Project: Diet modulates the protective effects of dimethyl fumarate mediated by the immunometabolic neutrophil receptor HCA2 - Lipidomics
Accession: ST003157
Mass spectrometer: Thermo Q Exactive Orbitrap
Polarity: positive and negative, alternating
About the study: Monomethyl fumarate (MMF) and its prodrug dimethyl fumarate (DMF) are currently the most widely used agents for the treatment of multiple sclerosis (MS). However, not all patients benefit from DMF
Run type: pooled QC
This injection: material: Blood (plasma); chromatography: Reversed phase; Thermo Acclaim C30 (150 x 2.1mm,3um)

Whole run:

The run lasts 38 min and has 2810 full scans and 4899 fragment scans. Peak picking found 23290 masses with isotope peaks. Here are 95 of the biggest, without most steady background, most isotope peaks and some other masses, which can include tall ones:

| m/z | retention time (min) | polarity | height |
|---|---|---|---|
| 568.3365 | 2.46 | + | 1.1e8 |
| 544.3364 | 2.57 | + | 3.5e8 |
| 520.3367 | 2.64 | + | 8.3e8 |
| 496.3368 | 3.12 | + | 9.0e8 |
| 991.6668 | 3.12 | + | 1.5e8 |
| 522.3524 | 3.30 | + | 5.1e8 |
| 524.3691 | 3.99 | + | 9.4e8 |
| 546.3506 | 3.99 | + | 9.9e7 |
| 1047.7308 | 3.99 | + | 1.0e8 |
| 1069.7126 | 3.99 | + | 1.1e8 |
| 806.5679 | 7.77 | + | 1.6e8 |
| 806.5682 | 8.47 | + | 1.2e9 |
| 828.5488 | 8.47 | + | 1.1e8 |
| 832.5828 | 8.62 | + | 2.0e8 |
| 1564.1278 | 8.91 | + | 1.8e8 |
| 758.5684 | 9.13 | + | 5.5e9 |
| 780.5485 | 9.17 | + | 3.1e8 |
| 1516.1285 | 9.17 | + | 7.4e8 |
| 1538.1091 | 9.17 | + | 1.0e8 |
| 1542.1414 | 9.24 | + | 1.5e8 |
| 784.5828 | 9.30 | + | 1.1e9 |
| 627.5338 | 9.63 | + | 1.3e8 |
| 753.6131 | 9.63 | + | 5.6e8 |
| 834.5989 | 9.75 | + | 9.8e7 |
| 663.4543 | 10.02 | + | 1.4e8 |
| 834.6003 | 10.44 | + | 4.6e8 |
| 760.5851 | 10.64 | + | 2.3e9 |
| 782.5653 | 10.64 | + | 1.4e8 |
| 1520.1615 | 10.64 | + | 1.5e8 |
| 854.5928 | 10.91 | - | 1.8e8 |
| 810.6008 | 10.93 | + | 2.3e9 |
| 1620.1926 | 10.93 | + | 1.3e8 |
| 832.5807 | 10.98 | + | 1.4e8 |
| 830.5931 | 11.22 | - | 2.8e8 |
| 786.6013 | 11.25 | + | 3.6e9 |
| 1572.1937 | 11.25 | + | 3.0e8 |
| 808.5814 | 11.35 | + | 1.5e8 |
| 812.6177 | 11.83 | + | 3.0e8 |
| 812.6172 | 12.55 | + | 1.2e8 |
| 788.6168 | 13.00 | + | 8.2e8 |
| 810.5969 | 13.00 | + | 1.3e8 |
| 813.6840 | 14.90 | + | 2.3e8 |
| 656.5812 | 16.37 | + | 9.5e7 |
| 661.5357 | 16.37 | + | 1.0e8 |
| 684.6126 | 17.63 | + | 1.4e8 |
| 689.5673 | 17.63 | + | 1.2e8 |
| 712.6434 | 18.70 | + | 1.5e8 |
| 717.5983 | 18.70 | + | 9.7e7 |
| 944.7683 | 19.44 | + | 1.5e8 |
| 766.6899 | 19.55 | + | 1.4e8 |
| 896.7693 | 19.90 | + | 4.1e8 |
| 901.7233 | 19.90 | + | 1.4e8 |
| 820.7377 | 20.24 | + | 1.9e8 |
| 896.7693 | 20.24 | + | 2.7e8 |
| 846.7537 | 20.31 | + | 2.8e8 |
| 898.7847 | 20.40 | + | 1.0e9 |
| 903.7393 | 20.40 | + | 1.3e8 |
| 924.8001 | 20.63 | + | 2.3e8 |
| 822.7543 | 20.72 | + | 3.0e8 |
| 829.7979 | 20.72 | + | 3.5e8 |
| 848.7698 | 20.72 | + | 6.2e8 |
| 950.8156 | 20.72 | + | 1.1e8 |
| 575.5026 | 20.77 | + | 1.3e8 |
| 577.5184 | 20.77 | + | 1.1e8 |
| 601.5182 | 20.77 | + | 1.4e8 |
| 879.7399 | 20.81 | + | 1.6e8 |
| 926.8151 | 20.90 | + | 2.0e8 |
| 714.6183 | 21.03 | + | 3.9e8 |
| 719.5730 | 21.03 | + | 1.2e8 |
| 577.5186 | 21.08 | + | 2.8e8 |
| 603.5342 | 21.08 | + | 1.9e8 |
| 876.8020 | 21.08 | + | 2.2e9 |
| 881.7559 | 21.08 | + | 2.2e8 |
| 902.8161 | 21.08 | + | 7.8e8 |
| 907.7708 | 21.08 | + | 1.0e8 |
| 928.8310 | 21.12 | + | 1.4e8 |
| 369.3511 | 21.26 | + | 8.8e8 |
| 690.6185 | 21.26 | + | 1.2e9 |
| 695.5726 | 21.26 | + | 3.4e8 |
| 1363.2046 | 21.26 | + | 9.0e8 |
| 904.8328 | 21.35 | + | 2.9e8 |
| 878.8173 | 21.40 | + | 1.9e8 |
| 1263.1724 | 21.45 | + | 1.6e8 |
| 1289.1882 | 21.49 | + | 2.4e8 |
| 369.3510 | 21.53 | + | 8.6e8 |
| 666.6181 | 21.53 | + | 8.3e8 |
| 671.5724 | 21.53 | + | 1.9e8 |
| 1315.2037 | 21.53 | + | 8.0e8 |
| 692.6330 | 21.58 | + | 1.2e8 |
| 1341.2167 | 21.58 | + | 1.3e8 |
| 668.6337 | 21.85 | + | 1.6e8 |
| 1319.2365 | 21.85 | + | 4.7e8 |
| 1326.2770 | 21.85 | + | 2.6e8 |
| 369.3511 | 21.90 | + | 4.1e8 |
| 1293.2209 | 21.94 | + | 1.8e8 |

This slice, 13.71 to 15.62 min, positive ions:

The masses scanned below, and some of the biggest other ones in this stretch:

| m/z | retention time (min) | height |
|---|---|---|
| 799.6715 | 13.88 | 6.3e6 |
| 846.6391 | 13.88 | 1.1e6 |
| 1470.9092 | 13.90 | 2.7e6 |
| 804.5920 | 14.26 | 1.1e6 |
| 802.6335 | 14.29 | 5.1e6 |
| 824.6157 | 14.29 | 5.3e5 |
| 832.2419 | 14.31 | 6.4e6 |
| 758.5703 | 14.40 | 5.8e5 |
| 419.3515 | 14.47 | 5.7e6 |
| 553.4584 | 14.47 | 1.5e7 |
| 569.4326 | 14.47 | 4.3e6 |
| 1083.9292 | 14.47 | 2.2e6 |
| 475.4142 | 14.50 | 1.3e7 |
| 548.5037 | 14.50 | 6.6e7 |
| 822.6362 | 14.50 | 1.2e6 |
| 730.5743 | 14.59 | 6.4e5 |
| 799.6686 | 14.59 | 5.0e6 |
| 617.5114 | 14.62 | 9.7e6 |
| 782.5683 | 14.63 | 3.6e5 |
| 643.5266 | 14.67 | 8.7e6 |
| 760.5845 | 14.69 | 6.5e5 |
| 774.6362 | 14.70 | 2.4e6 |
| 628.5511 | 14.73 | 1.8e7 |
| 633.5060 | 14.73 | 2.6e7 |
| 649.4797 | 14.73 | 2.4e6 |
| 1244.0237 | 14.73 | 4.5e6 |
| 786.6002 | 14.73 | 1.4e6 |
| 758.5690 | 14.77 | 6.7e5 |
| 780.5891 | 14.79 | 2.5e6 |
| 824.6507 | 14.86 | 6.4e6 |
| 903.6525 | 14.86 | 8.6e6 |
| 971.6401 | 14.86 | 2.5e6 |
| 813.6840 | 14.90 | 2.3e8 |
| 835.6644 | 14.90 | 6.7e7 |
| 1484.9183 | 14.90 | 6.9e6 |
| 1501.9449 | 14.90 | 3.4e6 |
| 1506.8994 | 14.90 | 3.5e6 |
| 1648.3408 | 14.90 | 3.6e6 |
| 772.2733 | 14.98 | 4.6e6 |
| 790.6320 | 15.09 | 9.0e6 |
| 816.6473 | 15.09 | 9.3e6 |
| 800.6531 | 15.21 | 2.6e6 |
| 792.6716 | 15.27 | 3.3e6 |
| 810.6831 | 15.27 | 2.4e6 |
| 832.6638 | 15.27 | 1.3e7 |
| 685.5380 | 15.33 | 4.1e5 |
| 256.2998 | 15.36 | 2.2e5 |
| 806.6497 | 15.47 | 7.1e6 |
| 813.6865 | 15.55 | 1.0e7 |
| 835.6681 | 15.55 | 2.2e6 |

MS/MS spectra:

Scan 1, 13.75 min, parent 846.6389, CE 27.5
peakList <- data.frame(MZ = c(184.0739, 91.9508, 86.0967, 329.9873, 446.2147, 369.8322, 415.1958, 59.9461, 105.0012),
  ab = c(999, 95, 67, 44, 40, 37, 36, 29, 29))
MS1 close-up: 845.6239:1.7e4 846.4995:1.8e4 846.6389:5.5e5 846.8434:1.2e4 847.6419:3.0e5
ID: Lipid: PC O-42:7 (C50H88NO7P, [M+H]+).
Peak assignments: 86.0967: C5H12N+; 184.0739: C5H15NO4P+

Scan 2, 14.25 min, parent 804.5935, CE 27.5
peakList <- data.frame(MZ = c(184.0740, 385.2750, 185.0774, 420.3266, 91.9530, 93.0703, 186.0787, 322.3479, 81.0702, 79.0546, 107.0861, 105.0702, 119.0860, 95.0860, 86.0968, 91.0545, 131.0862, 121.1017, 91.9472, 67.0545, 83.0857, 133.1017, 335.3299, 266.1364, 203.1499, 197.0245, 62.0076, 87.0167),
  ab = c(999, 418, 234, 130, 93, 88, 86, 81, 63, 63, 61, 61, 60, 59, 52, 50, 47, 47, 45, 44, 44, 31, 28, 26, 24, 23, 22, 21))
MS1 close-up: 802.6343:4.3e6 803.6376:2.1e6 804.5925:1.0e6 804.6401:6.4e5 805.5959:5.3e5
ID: Composition C47H83NO7P+; not identified further. Estimated probability 0.98.
Peak assignments: 67.0545: C5H7+; 79.0546: C6H7+; 81.0702: C6H9+; 83.0857: C6H11+; 86.0968: C5H12N+; 91.0545: C7H7+; 93.0703: C7H9+; 95.0860: C7H11+; 105.0702: C8H9+; 107.0861: C8H11+; 119.0860: C9H11+; 121.1017: C9H13+; 131.0862: C10H11+; 184.0740: C5H15NO4P+; 322.3479: C22H44N+

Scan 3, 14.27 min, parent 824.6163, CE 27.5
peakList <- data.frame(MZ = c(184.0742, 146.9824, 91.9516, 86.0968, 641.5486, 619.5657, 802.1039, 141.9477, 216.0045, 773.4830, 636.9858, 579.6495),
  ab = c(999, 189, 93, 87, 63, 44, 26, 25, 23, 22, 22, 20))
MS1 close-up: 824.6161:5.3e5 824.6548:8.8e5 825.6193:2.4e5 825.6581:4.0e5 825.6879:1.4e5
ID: Composition C45H88NNaO8P+; not identified further. Estimated probability 0.91. Class: Glycerophospholipids. This ion alone may not settle the call.
Peak assignments: 86.0968: C5H12N+; 146.9824: C2H5NaO4P+

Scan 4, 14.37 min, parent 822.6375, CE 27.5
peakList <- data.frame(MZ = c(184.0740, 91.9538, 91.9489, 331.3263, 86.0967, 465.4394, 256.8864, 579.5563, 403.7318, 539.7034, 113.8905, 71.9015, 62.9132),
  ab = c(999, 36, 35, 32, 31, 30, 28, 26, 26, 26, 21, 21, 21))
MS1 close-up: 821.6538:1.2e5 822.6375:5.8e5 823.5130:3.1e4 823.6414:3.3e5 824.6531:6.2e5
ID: Level 3: PC O-40:5 | C48H88NO7P | [M+H]+. Sum composition; the individual chains are not resolved.
Peak assignments: 184.0740: C5H15NO4P+

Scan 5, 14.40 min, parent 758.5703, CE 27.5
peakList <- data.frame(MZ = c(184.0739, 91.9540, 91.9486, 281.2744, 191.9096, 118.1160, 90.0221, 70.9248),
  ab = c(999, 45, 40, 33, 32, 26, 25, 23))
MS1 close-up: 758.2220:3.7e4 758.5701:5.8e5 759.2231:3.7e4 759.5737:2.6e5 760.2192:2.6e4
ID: Level 3: PC 34:2 | C42H80NO8P | [M+H]+.
Peak assignments: 184.0739: C5H15NO4P+

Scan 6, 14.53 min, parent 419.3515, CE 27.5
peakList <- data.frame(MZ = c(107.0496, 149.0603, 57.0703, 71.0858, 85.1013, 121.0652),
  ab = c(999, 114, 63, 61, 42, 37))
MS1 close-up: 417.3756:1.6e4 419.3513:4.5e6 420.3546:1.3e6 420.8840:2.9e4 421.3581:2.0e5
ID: C27H47O3+; most likely C27H46O3 as [M+H]+. No structure assigned. Estimated probability 0.97.
Peak assignments: 57.0703: C4H9+; 71.0858: C5H11+; 85.1013: C6H13+; 107.0496: C7H7O+; 149.0603: C9H9O2+
Structure candidates for C27H46O3 [M+H]+, most likely first: 29% octadecyl 3-(4-hydroxyphenyl)propanoate, CCCCCCCCCCCCCCCCCCOC(=O)CCc1ccc(O)cc1; 71% none of these

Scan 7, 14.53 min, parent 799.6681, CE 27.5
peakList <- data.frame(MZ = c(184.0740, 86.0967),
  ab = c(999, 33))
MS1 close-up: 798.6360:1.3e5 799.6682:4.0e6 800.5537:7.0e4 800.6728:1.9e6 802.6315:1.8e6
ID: Fragments are those of a sphingomyelin. Mass fits SM 41:2;O2, C46H91N2O6P, as [M+H]+.
Peak assignments: 184.0740: C5H15NO4P+

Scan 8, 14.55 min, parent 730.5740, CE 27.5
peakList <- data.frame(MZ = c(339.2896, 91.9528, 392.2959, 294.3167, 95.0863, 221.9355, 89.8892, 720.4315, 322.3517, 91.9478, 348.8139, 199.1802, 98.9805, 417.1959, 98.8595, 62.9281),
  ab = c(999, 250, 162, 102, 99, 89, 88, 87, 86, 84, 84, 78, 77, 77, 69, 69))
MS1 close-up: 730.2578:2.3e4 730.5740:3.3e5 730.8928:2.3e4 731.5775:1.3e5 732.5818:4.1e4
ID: Composition C41H81NO7P+; not identified further. Estimated probability 1.00. Class: Glycerophospholipids.
Peak assignments: 95.0863: C7H11+; 294.3167: C20H40N+; 339.2896: C21H39O3+

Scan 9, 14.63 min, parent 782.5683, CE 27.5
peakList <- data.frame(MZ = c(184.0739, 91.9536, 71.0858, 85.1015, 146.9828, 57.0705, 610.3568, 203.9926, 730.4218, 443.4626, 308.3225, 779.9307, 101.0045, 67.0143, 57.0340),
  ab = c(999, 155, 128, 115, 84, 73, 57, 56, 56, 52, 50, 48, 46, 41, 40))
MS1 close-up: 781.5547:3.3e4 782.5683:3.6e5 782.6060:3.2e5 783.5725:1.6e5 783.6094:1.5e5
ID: Composition C42H82NNaO8P+; not identified further. Estimated probability 0.92. Class: Glycerophospholipids. This ion alone may not settle the call.
Peak assignments: 57.0705: C4H9+; 71.0858: C5H11+; 85.1015: C6H13+; 146.9828: C2H5NaO4P+

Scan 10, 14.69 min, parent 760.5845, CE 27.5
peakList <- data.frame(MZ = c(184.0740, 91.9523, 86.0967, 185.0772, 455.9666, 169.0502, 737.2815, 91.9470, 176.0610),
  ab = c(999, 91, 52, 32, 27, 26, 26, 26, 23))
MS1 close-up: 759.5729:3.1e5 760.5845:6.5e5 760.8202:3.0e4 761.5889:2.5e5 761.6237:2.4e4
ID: Level 3: PC 34:1 | C42H82NO8P | [M+H]+.
Peak assignments: 86.0967: C5H12N+; 184.0740: C5H15NO4P+

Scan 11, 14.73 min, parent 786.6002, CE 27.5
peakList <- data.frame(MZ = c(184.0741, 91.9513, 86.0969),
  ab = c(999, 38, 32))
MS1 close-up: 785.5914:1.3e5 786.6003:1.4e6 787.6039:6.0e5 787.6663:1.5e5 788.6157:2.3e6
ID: PC 36:2, C44H84NO8P, [M+H]+; phosphatidylcholine by its class-specific fragments.
Peak assignments: 184.0741: C5H15NO4P+

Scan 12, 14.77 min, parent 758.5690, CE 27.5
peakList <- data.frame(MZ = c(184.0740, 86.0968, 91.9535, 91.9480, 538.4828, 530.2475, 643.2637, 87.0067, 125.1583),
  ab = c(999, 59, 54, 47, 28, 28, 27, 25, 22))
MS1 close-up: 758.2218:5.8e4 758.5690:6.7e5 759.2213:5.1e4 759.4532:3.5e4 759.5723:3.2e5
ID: phosphatidylcholine; PC 34:2; C42H80NO8P; [M+H]+.
Peak assignments: 86.0968: C5H12N+; 184.0740: C5H15NO4P+

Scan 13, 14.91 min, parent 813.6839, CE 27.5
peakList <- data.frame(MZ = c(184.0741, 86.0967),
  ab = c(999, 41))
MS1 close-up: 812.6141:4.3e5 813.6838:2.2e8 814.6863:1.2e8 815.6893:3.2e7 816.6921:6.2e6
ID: C47H94N2O6P+; most likely C47H93N2O6P as [M+H]+. No structure assigned. Estimated probability 0.85. Class: Sphingolipids.
Peak assignments: 86.0967: C5H12N+; 184.0741: C5H15NO4P+

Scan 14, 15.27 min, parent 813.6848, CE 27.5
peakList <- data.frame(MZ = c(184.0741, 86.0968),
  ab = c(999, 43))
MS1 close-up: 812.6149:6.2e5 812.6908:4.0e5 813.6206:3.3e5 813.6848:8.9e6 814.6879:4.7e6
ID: C47H94N2O6P+; most likely C47H93N2O6P as [M+H]+. No structure assigned. Estimated probability 0.85. Class: Sphingolipids.
Peak assignments: 86.0968: C5H12N+; 184.0741: C5H15NO4P+

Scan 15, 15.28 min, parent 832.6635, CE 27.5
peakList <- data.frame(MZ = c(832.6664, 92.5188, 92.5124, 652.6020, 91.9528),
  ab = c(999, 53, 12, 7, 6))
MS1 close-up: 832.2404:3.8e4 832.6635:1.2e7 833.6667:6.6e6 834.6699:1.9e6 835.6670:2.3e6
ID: Composition C48H91NNaO8+; not identified further. This ion alone may not settle the call.

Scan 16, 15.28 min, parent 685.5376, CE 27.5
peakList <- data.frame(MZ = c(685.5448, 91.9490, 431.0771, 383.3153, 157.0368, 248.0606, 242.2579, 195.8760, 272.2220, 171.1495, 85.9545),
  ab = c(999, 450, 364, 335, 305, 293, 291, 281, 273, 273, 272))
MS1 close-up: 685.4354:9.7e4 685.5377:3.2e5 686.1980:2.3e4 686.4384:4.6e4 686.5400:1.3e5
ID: Composition C41H74NaO6+; not identified further. This ion alone may not settle the call. Much of the strong signal is not assigned to this ion.

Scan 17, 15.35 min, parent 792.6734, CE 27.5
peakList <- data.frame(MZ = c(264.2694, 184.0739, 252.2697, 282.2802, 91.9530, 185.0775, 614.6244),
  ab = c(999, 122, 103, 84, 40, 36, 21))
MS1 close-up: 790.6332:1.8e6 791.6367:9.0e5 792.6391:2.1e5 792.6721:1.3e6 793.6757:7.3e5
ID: Likely the lipid HexCer 42:2;O2 (C48H91NO8, [M+H-H2O]+). Estimated probability 0.80.
Peak assignments: 252.2697: C17H34N+; 264.2694: C18H34N+; 282.2802: C18H36NO+

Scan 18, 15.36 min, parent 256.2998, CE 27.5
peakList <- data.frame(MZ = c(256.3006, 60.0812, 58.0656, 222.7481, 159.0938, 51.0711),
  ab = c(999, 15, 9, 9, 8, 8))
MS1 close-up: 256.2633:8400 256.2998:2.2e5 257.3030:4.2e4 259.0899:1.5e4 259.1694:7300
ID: Composition C17H38N+; not identified further.

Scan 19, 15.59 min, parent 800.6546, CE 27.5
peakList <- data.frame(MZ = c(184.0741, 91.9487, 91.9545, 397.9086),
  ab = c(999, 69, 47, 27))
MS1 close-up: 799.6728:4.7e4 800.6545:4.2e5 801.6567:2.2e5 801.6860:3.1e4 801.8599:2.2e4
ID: C46H91NO7P+; most likely C46H90NO7P as [M+H]+. No structure assigned. Estimated probability 0.86.
Peak assignments: 184.0741: C5H15NO4P+

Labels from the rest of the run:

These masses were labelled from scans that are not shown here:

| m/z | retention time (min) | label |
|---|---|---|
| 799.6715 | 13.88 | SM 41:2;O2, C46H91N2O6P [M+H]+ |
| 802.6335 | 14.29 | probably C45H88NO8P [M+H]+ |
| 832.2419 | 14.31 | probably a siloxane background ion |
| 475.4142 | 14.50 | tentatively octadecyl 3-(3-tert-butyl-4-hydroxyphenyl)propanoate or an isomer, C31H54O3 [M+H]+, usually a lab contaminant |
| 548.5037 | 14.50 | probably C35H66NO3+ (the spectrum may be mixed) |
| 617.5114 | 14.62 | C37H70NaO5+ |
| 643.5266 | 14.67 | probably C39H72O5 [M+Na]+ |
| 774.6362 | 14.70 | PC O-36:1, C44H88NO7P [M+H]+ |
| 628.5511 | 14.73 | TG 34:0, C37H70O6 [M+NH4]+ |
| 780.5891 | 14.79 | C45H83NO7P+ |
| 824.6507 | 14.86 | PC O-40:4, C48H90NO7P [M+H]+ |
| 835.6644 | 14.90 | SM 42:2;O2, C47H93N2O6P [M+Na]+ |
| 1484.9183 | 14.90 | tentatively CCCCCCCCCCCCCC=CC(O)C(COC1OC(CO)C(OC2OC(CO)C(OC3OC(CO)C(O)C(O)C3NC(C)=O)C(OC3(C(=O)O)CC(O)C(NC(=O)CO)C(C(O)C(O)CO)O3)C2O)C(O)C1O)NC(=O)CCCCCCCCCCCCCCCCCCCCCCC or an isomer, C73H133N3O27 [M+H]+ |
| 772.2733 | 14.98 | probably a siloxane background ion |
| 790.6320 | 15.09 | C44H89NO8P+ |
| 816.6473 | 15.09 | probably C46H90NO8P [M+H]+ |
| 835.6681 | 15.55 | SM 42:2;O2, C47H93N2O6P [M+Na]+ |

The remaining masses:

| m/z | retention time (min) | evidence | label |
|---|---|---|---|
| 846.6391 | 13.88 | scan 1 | PC O-42:7, C50H88NO7P [M+H]+ |
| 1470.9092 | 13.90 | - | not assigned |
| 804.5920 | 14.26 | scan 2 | C47H83NO7P+ |
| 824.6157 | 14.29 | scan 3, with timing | probably [M+Na]+ of the molecule that gives 802.6335 (C45H88NO8P) |
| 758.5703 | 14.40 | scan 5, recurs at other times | PC 34:2, C42H80NO8P [M+H]+ (perhaps background, or a peak's tail) |
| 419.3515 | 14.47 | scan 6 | probably C27H46O3 [M+H]+ |
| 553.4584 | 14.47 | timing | probably [M+Na]+ of the molecule that gives 548.5037 (C35H62O3) |
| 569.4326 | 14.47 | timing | probably [M+K]+ of the molecule that gives 548.5037 (C35H62O3) |
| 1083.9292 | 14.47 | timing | probably [2M+Na]+ of the molecule that gives 548.5037 (C35H62O3) |
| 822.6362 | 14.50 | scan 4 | PC O-40:5, C48H88NO7P [M+H]+ |
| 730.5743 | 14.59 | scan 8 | C41H81NO7P+ |
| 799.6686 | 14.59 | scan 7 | SM 41:2;O2, C46H91N2O6P [M+H]+ |
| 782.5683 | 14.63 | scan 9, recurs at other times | probably C42H82NNaO8P+ (perhaps background, or a peak's tail) |
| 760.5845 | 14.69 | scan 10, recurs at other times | PC 34:1, C42H82NO8P [M+H]+ (perhaps background, or a peak's tail) |
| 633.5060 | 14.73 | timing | probably [M+Na]+ of the molecule that gives 628.5511 (TG 34:0) |
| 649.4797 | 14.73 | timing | probably [M+K]+ of the molecule that gives 628.5511 (TG 34:0) |
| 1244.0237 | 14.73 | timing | probably [2M+Na]+ of the molecule that gives 628.5511 (TG 34:0) |
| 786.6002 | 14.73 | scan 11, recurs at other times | PC 36:2, C44H84NO8P [M+H]+ (perhaps background, or a peak's tail) |
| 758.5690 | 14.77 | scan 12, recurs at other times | PC 34:2, C42H80NO8P [M+H]+ (perhaps background, or a peak's tail) |
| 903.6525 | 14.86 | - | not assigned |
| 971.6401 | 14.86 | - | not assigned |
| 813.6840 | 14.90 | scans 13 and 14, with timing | probably [M+H]+ of the molecule that gives 835.6644 (SM 42:2;O2) |
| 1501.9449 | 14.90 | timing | probably [M+NH4]+ of the molecule that gives 1484.9183 (C73H133N3O27) |
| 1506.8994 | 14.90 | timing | probably [M+Na]+ of the molecule that gives 1484.9183 (C73H133N3O27) |
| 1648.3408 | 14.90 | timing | probably [2M+Na]+ of the molecule that gives 835.6644 (SM 42:2;O2) |
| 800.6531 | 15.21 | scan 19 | probably C46H90NO7P [M+H]+ |
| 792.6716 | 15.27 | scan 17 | likely HexCer 42:2;O2, C48H91NO8 [M+H-H2O]+ |
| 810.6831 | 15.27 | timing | probably [M+H]+ of the molecule that gives 792.6716 (likely HexCer 42:2;O2) |
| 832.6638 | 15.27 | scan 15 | probably C48H91NNaO8+ |
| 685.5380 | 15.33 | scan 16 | probably C41H74NaO6+ (the spectrum may be mixed) |
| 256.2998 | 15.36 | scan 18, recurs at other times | probably C17H38N+ (perhaps background, or a peak's tail) |
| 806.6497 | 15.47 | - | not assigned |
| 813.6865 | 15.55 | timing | probably [M+H]+ of the molecule that gives 835.6681 (SM 42:2;O2) |

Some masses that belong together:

- At 14.29 min, 2 masses probably come from one molecule, C45H88NO8P: 802.6335 [M+H]+ and 824.6157 [M+Na]+.
- At 14.50 min, 4 masses probably come from one molecule, C35H62O3: 548.5037 [M+NH4]+, 553.4584 [M+Na]+, 569.4326 [M+K]+ and 1083.9292 [2M+Na]+.
- At 14.73 min, 4 masses probably come from one molecule, TG 34:0 (C37H70O6): 628.5511 [M+NH4]+, 633.5060 [M+Na]+, 649.4797 [M+K]+ and 1244.0237 [2M+Na]+.
- At 14.90 min, 3 masses probably come from one molecule, SM 42:2;O2 (C47H93N2O6P): 835.6644 [M+Na]+, 813.6840 [M+H]+ and 1648.3408 [2M+Na]+.
- At 14.90 min, 3 masses probably come from one molecule, tentatively CCCCCCCCCCCCCC=CC(O)C(COC1OC(CO)C(OC2OC(CO)C(OC3OC(CO)C(O)C(O)C3NC(C)=O)C(OC3(C(=O)O)CC(O)C(NC(=O)CO)C(C(O)C(O)CO)O3)C2O)C(O)C1O)NC(=O)CCCCCCCCCCCCCCCCCCCCCCC or an isomer (C73H133N3O27): 1484.9183 [M+H]+, 1506.8994 [M+Na]+ and 1501.9449 [M+NH4]+.
- At 15.27 min, 2 masses probably come from one molecule, likely HexCer 42:2;O2 (C48H91NO8): 792.6716 [M+H-H2O]+ and 810.6831 [M+H]+.
- At 15.55 min, 2 masses probably come from one molecule, SM 42:2;O2 (C47H93N2O6P): 835.6681 [M+Na]+ and 813.6865 [M+H]+.